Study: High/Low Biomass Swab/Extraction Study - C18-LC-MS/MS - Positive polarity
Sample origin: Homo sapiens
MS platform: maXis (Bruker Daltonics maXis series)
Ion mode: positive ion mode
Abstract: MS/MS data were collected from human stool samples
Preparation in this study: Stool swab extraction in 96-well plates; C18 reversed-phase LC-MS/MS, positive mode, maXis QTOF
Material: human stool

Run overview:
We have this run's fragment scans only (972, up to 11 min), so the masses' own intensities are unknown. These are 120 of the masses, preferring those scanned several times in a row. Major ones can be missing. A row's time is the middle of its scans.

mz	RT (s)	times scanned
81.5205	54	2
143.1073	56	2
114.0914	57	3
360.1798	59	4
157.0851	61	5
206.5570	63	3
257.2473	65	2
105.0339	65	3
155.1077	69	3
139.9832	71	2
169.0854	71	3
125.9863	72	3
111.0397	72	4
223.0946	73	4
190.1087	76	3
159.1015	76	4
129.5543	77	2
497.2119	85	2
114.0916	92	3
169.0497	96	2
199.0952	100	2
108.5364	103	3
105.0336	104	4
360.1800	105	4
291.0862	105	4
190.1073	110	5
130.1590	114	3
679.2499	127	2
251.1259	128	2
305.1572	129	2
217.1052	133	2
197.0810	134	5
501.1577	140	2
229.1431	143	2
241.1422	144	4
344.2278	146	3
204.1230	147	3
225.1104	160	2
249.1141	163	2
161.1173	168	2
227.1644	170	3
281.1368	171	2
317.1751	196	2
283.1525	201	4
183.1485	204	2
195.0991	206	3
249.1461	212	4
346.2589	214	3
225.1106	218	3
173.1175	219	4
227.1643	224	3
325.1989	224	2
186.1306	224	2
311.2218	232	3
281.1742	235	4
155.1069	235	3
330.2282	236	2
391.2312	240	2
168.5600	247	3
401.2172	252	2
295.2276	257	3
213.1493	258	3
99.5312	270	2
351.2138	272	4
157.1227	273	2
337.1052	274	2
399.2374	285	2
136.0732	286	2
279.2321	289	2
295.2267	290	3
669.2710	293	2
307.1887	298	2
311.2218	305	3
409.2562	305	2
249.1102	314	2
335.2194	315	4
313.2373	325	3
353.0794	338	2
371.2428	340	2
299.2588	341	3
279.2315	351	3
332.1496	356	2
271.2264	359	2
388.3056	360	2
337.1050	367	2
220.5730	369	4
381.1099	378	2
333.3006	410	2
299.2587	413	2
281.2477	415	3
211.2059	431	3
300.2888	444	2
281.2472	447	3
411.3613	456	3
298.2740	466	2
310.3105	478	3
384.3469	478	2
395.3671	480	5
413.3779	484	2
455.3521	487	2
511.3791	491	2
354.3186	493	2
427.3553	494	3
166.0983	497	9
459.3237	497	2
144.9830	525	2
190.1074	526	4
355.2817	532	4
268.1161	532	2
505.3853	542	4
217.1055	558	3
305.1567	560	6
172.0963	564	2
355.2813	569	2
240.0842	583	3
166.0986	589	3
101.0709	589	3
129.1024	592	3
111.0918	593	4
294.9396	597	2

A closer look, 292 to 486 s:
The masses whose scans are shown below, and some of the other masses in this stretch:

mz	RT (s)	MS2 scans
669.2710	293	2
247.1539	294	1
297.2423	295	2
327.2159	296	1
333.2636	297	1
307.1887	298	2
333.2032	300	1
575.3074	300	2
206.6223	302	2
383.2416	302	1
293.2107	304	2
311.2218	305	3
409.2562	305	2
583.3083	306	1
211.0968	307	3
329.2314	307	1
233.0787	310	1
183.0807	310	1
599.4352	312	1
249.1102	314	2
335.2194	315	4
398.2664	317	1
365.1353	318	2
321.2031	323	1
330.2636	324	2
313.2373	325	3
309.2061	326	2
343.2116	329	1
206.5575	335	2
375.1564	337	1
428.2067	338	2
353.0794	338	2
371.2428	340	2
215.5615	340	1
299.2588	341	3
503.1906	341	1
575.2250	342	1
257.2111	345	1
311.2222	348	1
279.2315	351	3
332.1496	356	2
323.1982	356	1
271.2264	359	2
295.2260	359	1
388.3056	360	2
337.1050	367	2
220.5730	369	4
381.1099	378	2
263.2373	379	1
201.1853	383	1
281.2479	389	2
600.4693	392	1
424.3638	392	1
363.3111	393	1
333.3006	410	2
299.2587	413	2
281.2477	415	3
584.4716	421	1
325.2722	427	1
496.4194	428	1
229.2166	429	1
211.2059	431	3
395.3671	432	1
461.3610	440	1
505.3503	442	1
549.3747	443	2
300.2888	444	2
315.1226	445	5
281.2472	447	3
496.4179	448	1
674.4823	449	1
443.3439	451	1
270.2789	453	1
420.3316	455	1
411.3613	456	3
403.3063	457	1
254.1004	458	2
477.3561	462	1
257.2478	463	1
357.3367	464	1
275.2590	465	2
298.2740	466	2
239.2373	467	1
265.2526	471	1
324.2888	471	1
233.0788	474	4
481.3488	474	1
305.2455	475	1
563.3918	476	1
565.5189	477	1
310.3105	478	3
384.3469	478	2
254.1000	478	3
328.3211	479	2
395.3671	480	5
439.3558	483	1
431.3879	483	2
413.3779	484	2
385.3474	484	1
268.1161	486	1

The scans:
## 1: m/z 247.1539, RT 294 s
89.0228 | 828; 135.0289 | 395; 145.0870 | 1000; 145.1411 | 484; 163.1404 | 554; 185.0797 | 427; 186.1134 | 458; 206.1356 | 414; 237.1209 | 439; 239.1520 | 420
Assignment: Ion formula probably C12H23O5+. A better scan would help confirm this. Much of the strong signal is not assigned to this ion.

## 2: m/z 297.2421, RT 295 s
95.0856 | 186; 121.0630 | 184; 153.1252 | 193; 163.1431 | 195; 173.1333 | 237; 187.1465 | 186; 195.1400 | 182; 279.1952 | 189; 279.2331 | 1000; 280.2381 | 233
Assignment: Ion formula probably C18H33O3+. Much of the strong signal is not assigned to this ion.

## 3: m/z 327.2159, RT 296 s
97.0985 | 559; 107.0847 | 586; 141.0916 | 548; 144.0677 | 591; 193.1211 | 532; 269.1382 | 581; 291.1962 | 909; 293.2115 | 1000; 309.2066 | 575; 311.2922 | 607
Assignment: Ion formula probably C18H31O5+. A better scan would help confirm this. Much of the strong signal is not assigned to this ion.

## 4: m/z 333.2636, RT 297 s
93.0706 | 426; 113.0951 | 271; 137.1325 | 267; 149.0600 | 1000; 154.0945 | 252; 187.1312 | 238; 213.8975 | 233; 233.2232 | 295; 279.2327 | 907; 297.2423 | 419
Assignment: Ion formula probably C18H37O5+. A better scan would help confirm this.

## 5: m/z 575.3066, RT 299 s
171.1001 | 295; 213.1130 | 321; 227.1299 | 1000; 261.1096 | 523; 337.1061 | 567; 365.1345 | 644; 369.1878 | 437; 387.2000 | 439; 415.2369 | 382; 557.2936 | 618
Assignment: Ion formula probably C28H47O12+.
Peaks:
- 171.1001: C9H15O3+
- 213.1130: C11H17O4+
- 227.1299: C12H19O4+
- 369.1878: C19H29O7+
- 387.2000: C19H31O8+
- 415.2369: C21H35O8+
- 557.2936: C28H45O11+ (H2O lost)

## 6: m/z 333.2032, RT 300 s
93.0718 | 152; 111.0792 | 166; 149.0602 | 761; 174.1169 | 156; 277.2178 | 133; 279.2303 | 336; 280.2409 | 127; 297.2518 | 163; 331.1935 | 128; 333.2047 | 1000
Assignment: Ion formula probably C18H30NaO4+. This ion alone may not settle the call.

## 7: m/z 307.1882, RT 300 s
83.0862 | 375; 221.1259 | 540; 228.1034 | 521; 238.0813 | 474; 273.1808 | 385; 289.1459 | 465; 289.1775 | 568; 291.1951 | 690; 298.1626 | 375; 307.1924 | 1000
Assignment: Ion formula probably C18H27O4+. A better scan would help confirm this. Much of the strong signal is not assigned to this ion.

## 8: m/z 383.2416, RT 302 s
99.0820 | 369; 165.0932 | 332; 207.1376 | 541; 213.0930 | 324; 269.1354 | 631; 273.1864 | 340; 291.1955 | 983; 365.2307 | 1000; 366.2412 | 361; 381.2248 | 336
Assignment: Precursor loses H2O to 365.2307. Small ions: 99.0820 C6H11O+. No confident formula. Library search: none.

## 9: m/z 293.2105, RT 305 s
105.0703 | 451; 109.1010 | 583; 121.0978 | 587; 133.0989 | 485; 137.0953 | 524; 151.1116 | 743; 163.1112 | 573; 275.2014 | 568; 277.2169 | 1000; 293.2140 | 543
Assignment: Ion formula probably C18H29O3+. Much of the strong signal is not assigned to this ion.

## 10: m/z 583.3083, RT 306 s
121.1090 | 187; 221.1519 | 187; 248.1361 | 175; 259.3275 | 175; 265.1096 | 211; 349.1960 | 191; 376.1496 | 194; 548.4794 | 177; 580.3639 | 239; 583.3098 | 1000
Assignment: Ion formula probably C28H48NaO11+. This ion alone may not settle the call. (p = 0.89).
Peaks:
- 265.1096: C14H17O5+
- 349.1960: C18H30NaO5+
- 583.3098: precursor

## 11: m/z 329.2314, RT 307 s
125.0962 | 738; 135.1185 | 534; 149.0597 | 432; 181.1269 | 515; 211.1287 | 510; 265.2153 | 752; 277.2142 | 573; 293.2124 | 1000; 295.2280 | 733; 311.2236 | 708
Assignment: Ion formula probably C18H33O5+. A better scan would help confirm this. Much of the strong signal is not assigned to this ion.

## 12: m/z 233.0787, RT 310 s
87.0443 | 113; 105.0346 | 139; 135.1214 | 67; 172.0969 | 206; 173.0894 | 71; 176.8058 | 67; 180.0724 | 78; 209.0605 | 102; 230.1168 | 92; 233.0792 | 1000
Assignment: Ion formula probably C11H14NaO4+. This ion alone may not settle the call.

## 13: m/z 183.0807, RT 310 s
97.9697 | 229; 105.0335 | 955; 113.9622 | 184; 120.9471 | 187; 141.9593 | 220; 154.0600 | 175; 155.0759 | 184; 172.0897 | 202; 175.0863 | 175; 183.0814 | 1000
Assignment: [M+H]+ of C13H10O; a weak lead is Benzophenone, O=C(c1ccccc1)c1ccccc1 or something close to it. Much of the strong signal is not assigned to this ion.

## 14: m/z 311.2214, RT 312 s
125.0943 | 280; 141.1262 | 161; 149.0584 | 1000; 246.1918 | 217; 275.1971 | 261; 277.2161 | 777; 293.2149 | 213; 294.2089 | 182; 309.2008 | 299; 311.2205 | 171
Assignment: Composition C18H31O4+; not identified further. A better scan would help confirm this. Much of the strong signal is not assigned to this ion.

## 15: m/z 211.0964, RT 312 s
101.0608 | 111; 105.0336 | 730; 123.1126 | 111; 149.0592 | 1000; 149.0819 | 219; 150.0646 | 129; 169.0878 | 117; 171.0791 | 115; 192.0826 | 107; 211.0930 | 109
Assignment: Ion C11H15O4+, likely [M+H]+ of C11H14O4; structure open. (p = 0.84). Likely class: Benzene and substituted derivatives.
Peaks:
- 101.0608: C5H9O2+
- 105.0336: C7H5O+
- 149.0592: C9H9O2+ (C2H6O2 lost)
Possible structures for C11H14O4 [M+H]+ (probability):
- 0.38 2-(2-Hydroxyethoxy)ethyl benzoate, O=C(OCCOCCO)c1ccccc1
- 0.07 2-(methoxymethoxy)ethyl benzoate, COCOCCOC(=O)c1ccccc1
- 0.55 something else

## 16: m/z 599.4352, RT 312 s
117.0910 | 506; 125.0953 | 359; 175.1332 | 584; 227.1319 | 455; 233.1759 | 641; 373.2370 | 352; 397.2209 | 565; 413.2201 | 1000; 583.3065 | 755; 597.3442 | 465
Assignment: Ion formula probably C30H63O11+. A better scan would help confirm this. Much of the strong signal is not assigned to this ion.

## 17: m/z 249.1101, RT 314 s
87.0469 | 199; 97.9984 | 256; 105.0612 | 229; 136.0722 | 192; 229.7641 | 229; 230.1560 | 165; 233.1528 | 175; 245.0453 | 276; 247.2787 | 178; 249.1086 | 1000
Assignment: Ion formula probably C12H18NaO4+. A better scan would help confirm this. Much of the strong signal is not assigned to this ion.

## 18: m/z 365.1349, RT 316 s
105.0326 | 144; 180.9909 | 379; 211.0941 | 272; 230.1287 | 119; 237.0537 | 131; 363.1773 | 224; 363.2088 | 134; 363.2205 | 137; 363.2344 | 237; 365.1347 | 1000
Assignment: Ion formula probably C20H22NaO5+. This ion alone may not settle the call.

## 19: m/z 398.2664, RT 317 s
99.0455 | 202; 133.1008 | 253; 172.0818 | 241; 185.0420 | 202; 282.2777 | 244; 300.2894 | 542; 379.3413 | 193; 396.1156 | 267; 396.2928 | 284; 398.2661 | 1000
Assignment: A weak lead: SPBP 18:0;O3, C18H40NO6P, [M+H]+.

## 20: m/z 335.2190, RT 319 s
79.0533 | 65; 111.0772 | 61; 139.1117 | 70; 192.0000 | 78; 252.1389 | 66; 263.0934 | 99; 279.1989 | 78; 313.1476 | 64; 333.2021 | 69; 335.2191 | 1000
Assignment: Composition C18H32NaO4+; not identified further. This ion alone may not settle the call.

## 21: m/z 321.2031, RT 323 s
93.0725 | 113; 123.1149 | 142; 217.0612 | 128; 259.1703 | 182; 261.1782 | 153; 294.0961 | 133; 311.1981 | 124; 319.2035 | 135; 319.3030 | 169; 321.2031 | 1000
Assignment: Ion formula probably C17H30NaO4+. This ion alone may not settle the call.

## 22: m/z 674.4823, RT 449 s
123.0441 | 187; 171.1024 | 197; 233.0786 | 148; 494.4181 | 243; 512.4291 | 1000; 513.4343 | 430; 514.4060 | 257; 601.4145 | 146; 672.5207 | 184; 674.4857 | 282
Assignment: A weak lead: HexCer 30:2;O4, C36H67NO10, [M+H]+. (p = 0.57).
Peaks:
- 123.0441: C7H7O2+
- 171.1024: C9H15O3+
- 494.4181: C30H56NO4+
- 512.4291: C30H58NO5+
- 514.4060: C29H56NO6+
- 674.4857: precursor

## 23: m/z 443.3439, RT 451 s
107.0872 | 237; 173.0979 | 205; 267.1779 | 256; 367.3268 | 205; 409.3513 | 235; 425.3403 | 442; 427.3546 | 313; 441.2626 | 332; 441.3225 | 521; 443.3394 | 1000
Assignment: No confident formula. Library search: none.

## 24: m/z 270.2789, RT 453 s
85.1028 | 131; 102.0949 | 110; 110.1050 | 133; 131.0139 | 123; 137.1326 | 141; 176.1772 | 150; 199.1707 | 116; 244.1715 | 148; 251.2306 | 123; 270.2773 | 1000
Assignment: Small ions: 85.1028 C6H13+. No confident formula. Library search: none.

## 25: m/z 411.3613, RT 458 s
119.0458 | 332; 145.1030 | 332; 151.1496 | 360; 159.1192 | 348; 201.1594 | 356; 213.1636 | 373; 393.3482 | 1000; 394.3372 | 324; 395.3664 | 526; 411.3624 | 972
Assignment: Precursor loses H2O to 393.3482. Candidate ion formulas, none certain: C29H47O+ 0.68; C24H47N2O3+ 0.27. If C29H47O+: assigned ions: 393.3482 C29H45+, 213.1636 C16H21+, 151.1496 C11H19+. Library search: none.

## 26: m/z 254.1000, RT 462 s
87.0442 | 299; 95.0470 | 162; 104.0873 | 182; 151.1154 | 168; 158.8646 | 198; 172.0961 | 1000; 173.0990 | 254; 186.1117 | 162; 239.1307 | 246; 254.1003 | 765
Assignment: Ion formula probably C10H17NNaO5+.

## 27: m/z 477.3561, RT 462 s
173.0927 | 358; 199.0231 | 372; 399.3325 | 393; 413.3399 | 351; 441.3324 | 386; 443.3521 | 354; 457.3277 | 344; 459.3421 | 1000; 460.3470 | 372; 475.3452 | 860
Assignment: Precursor loses H2O to 459.3421, 2 H2O to 441.3324, CH2O2 + H2O to 413.3399. No confident formula. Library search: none.

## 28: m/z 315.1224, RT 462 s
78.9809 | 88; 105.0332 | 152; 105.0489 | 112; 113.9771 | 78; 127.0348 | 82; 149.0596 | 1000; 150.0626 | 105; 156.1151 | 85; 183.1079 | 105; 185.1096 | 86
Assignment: [M+H]+ of C18H18O5; a weak lead is Diethylene glycol dibenzoate, O=C(OCCOCCOC(=O)c1ccccc1)c1ccccc1 or something close to it. (p = 0.57).
Peaks:
- 105.0332: C7H5O+
- 149.0596: C9H9O2+
Possible structures for C18H18O5 [M+H]+ (probability):
- 0.43 Diethylene glycol dibenzoate, O=C(OCCOCCOC(=O)c1ccccc1)c1ccccc1
- 0.57 something else

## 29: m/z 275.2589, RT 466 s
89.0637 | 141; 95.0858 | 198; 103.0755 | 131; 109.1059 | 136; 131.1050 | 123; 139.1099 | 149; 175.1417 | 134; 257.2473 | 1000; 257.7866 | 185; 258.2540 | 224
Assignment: Ion formula probably C16H35O3+. (p = 0.55).
Peaks:
- 95.0858: C7H11+
- 103.0755: C5H11O2+
- 257.2473: C16H33O2+ (H2O lost)

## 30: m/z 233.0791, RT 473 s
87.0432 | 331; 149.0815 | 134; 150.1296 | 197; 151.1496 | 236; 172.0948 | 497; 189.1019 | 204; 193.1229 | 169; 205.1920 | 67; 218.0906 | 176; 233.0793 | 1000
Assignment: Small ions: 87.0432 C4H7O2+. No confident formula. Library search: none.

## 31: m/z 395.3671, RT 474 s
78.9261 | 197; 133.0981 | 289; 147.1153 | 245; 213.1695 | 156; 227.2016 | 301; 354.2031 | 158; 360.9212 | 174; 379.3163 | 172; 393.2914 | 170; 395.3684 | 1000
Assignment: Ion formula probably C29H47+. A better scan would help confirm this. Much of the strong signal is not assigned to this ion.

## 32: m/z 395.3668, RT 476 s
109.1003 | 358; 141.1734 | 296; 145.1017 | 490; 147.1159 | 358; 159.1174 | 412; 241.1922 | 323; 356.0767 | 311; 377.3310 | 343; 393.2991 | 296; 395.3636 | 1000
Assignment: Ion formula probably C29H47+. A better scan would help confirm this. Much of the strong signal is not assigned to this ion.

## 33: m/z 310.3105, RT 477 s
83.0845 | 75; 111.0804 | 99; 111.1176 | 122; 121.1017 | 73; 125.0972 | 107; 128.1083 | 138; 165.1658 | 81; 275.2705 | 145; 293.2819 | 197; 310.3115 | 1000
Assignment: Probably FA 20:1 amide, C20H39NO, as [M+H]+. (p = 0.74).
Peaks:
- 83.0845: C6H11+
- 111.0804: C7H11O+
- 111.1176: C8H15+
- 121.1017: C9H13+
- 125.0972: C8H13O+
- 128.1083: C7H14NO+
- 293.2819: C20H37O+ (NH3 lost)
- 310.3115: precursor

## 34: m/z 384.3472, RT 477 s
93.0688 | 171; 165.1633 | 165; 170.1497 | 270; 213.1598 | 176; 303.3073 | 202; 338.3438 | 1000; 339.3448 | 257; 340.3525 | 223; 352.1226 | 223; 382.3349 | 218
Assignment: Ion formula probably C23H46NO3+.

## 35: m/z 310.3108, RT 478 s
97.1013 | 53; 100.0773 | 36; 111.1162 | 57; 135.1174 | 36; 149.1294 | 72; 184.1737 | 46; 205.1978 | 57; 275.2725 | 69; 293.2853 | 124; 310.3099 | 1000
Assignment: Probably FA 20:1 amide, C20H39NO, as [M+H]+.

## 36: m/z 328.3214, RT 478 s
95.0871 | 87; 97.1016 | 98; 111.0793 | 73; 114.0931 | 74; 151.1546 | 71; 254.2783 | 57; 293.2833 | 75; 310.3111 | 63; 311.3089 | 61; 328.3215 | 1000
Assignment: Composition C20H42NO2+; not identified further.

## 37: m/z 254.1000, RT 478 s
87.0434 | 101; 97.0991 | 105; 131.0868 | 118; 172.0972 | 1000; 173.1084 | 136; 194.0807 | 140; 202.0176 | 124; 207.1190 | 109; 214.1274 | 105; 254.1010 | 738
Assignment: Ion C10H17NNaO5+, likely [M+Na]+ of C10H17NO5; structure open. (p = 0.82). Likely class: Carboxylic acids and derivatives. A better scan would help confirm this.
Peaks:
- 87.0434: C4H7O2+
- 131.0868: C10H11+
- 172.0972: C8H14NO3+ (C2H3NaO2 lost)
- 254.1010: precursor
Possible structures for C10H17NO5 [M+Na]+ (probability):
- 0.34 2-[acetyl(2-acetyloxyethyl)amino]ethyl acetate, CC(=O)OCCN(CCOC(C)=O)C(C)=O
- 0.03 (2-acetamido-3-acetyloxybutyl) acetate, CC(=O)NC(COC(C)=O)C(C)OC(C)=O
- 0.63 something else

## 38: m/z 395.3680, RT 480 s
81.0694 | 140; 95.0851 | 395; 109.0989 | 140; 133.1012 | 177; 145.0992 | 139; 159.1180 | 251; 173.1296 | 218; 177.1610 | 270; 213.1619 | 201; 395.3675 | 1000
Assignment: Ion formula probably C29H47+. A better scan would help confirm this.

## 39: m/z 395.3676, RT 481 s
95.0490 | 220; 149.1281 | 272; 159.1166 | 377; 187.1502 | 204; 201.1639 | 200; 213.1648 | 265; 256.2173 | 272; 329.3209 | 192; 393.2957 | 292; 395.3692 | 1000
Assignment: Ion formula probably C29H47+. A better scan would help confirm this.

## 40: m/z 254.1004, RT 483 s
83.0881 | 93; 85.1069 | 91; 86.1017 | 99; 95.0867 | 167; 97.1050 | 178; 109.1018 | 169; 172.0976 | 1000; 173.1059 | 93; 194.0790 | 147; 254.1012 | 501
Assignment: Ion C10H17NNaO5+, likely [M+Na]+ of C10H17NO5; structure open. (p = 0.85). Likely class: Carboxylic acids and derivatives. A better scan would help confirm this.
Peaks:
- 95.0867: C7H11+
- 109.1018: C8H13+
- 172.0976: C8H14NO3+ (C2H3NaO2 lost)
- 194.0790: C8H13NNaO3+ (C2H4O2 lost)
- 254.1012: precursor
Possible structures for C10H17NO5 [M+Na]+ (probability):
- 0.34 2-[acetyl(2-acetyloxyethyl)amino]ethyl acetate, CC(=O)OCCN(CCOC(C)=O)C(C)=O
- 0.03 (2-acetamido-3-acetyloxybutyl) acetate, CC(=O)NC(COC(C)=O)C(C)OC(C)=O
- 0.63 something else

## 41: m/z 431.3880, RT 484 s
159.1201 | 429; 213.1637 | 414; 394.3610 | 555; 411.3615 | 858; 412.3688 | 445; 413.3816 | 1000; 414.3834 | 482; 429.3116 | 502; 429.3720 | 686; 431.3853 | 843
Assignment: Ion formula probably C29H51O2+.

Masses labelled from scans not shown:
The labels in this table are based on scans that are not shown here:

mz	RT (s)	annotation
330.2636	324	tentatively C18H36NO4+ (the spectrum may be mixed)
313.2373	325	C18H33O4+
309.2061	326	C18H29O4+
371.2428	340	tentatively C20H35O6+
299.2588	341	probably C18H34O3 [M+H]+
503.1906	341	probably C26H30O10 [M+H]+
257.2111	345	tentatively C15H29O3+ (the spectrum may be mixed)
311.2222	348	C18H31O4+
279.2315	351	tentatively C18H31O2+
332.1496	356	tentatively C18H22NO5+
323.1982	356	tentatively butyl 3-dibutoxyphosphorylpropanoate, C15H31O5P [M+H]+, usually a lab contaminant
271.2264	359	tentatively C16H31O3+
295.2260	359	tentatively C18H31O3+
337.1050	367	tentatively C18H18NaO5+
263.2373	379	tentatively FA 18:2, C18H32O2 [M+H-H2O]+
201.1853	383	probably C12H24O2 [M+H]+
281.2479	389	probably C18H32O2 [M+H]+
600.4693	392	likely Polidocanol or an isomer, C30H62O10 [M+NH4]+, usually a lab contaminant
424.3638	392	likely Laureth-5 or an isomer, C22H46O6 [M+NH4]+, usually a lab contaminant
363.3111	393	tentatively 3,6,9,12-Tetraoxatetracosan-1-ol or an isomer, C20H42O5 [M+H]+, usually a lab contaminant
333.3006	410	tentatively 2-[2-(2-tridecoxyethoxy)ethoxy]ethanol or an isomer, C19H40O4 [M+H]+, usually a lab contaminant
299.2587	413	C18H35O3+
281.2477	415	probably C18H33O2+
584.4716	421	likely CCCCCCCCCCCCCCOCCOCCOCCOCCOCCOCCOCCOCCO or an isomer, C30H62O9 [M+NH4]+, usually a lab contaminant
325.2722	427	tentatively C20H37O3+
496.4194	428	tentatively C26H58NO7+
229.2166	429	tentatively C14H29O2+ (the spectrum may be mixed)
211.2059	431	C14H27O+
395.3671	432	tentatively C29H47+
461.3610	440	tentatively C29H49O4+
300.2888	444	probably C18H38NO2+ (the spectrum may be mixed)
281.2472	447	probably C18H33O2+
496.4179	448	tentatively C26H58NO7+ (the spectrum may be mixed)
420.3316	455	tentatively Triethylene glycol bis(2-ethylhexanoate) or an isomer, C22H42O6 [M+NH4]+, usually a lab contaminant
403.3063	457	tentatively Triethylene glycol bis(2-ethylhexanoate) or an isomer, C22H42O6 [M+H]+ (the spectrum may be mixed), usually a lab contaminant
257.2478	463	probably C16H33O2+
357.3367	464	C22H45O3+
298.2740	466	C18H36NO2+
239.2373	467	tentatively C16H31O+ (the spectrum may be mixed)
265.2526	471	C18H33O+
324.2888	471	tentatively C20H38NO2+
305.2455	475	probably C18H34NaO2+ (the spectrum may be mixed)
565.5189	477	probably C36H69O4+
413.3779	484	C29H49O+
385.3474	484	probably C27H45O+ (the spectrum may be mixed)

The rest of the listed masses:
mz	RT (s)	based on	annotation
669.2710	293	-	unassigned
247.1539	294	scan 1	tentatively C12H23O5+ (the spectrum may be mixed)
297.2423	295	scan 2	tentatively C18H33O3+ (the spectrum may be mixed)
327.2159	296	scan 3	tentatively C18H31O5+ (the spectrum may be mixed)
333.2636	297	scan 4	tentatively C18H37O5+
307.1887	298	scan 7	tentatively C18H27O4+ (the spectrum may be mixed)
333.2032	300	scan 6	tentatively C18H30NaO4+
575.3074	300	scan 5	tentatively C28H47O12+
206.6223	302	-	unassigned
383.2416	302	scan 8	unassigned
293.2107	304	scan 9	tentatively C18H29O3+ (the spectrum may be mixed)
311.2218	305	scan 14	probably C18H31O4+ (the spectrum may be mixed)
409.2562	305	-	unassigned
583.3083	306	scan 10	tentatively C28H48NaO11+
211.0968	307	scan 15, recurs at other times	probably C11H14O4 [M+H]+ (perhaps background, or a peak's tail)
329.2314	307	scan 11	tentatively C18H33O5+ (the spectrum may be mixed)
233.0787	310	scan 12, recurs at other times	tentatively C11H14NaO4+ (perhaps background, or a peak's tail)
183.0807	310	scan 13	tentatively Benzophenone or an isomer, C13H10O [M+H]+ (the spectrum may be mixed), usually a lab contaminant
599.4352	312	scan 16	tentatively C30H63O11+ (the spectrum may be mixed)
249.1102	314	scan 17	tentatively C12H18NaO4+ (the spectrum may be mixed)
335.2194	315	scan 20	probably C18H32NaO4+
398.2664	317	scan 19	tentatively SPBP 18:0;O3, C18H40NO6P [M+H]+
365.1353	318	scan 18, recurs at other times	tentatively C20H22NaO5+ (perhaps background, or a peak's tail)
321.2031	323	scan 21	tentatively C17H30NaO4+
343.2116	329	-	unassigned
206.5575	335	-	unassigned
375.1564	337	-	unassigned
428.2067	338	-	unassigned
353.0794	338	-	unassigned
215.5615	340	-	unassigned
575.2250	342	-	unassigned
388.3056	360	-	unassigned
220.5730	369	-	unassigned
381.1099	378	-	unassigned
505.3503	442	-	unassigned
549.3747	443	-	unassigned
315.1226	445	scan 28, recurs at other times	tentatively Diethylene glycol dibenzoate or an isomer, C18H18O5 [M+H]+, usually a lab contaminant (perhaps background, or a peak's tail)
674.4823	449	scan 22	tentatively HexCer 30:2;O4, C36H67NO10 [M+H]+
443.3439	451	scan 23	unassigned
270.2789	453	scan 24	unassigned
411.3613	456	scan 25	unassigned
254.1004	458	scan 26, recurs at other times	tentatively C10H17NNaO5+ (perhaps background, or a peak's tail)
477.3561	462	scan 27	unassigned
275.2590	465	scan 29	tentatively C16H35O3+
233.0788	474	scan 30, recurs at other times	unassigned (perhaps background, or a peak's tail)
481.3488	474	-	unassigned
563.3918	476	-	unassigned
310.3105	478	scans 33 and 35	likely FA 20:1 amide, C20H39NO [M+H]+
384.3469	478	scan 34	tentatively C23H46NO3+
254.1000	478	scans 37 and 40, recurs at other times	probably C10H17NO5 [M+Na]+ (perhaps background, or a peak's tail)
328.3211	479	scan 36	probably C20H42NO2+
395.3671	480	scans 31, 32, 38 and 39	tentatively C29H47+ (the spectrum may be mixed)
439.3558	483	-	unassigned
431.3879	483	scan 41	tentatively C29H51O2+
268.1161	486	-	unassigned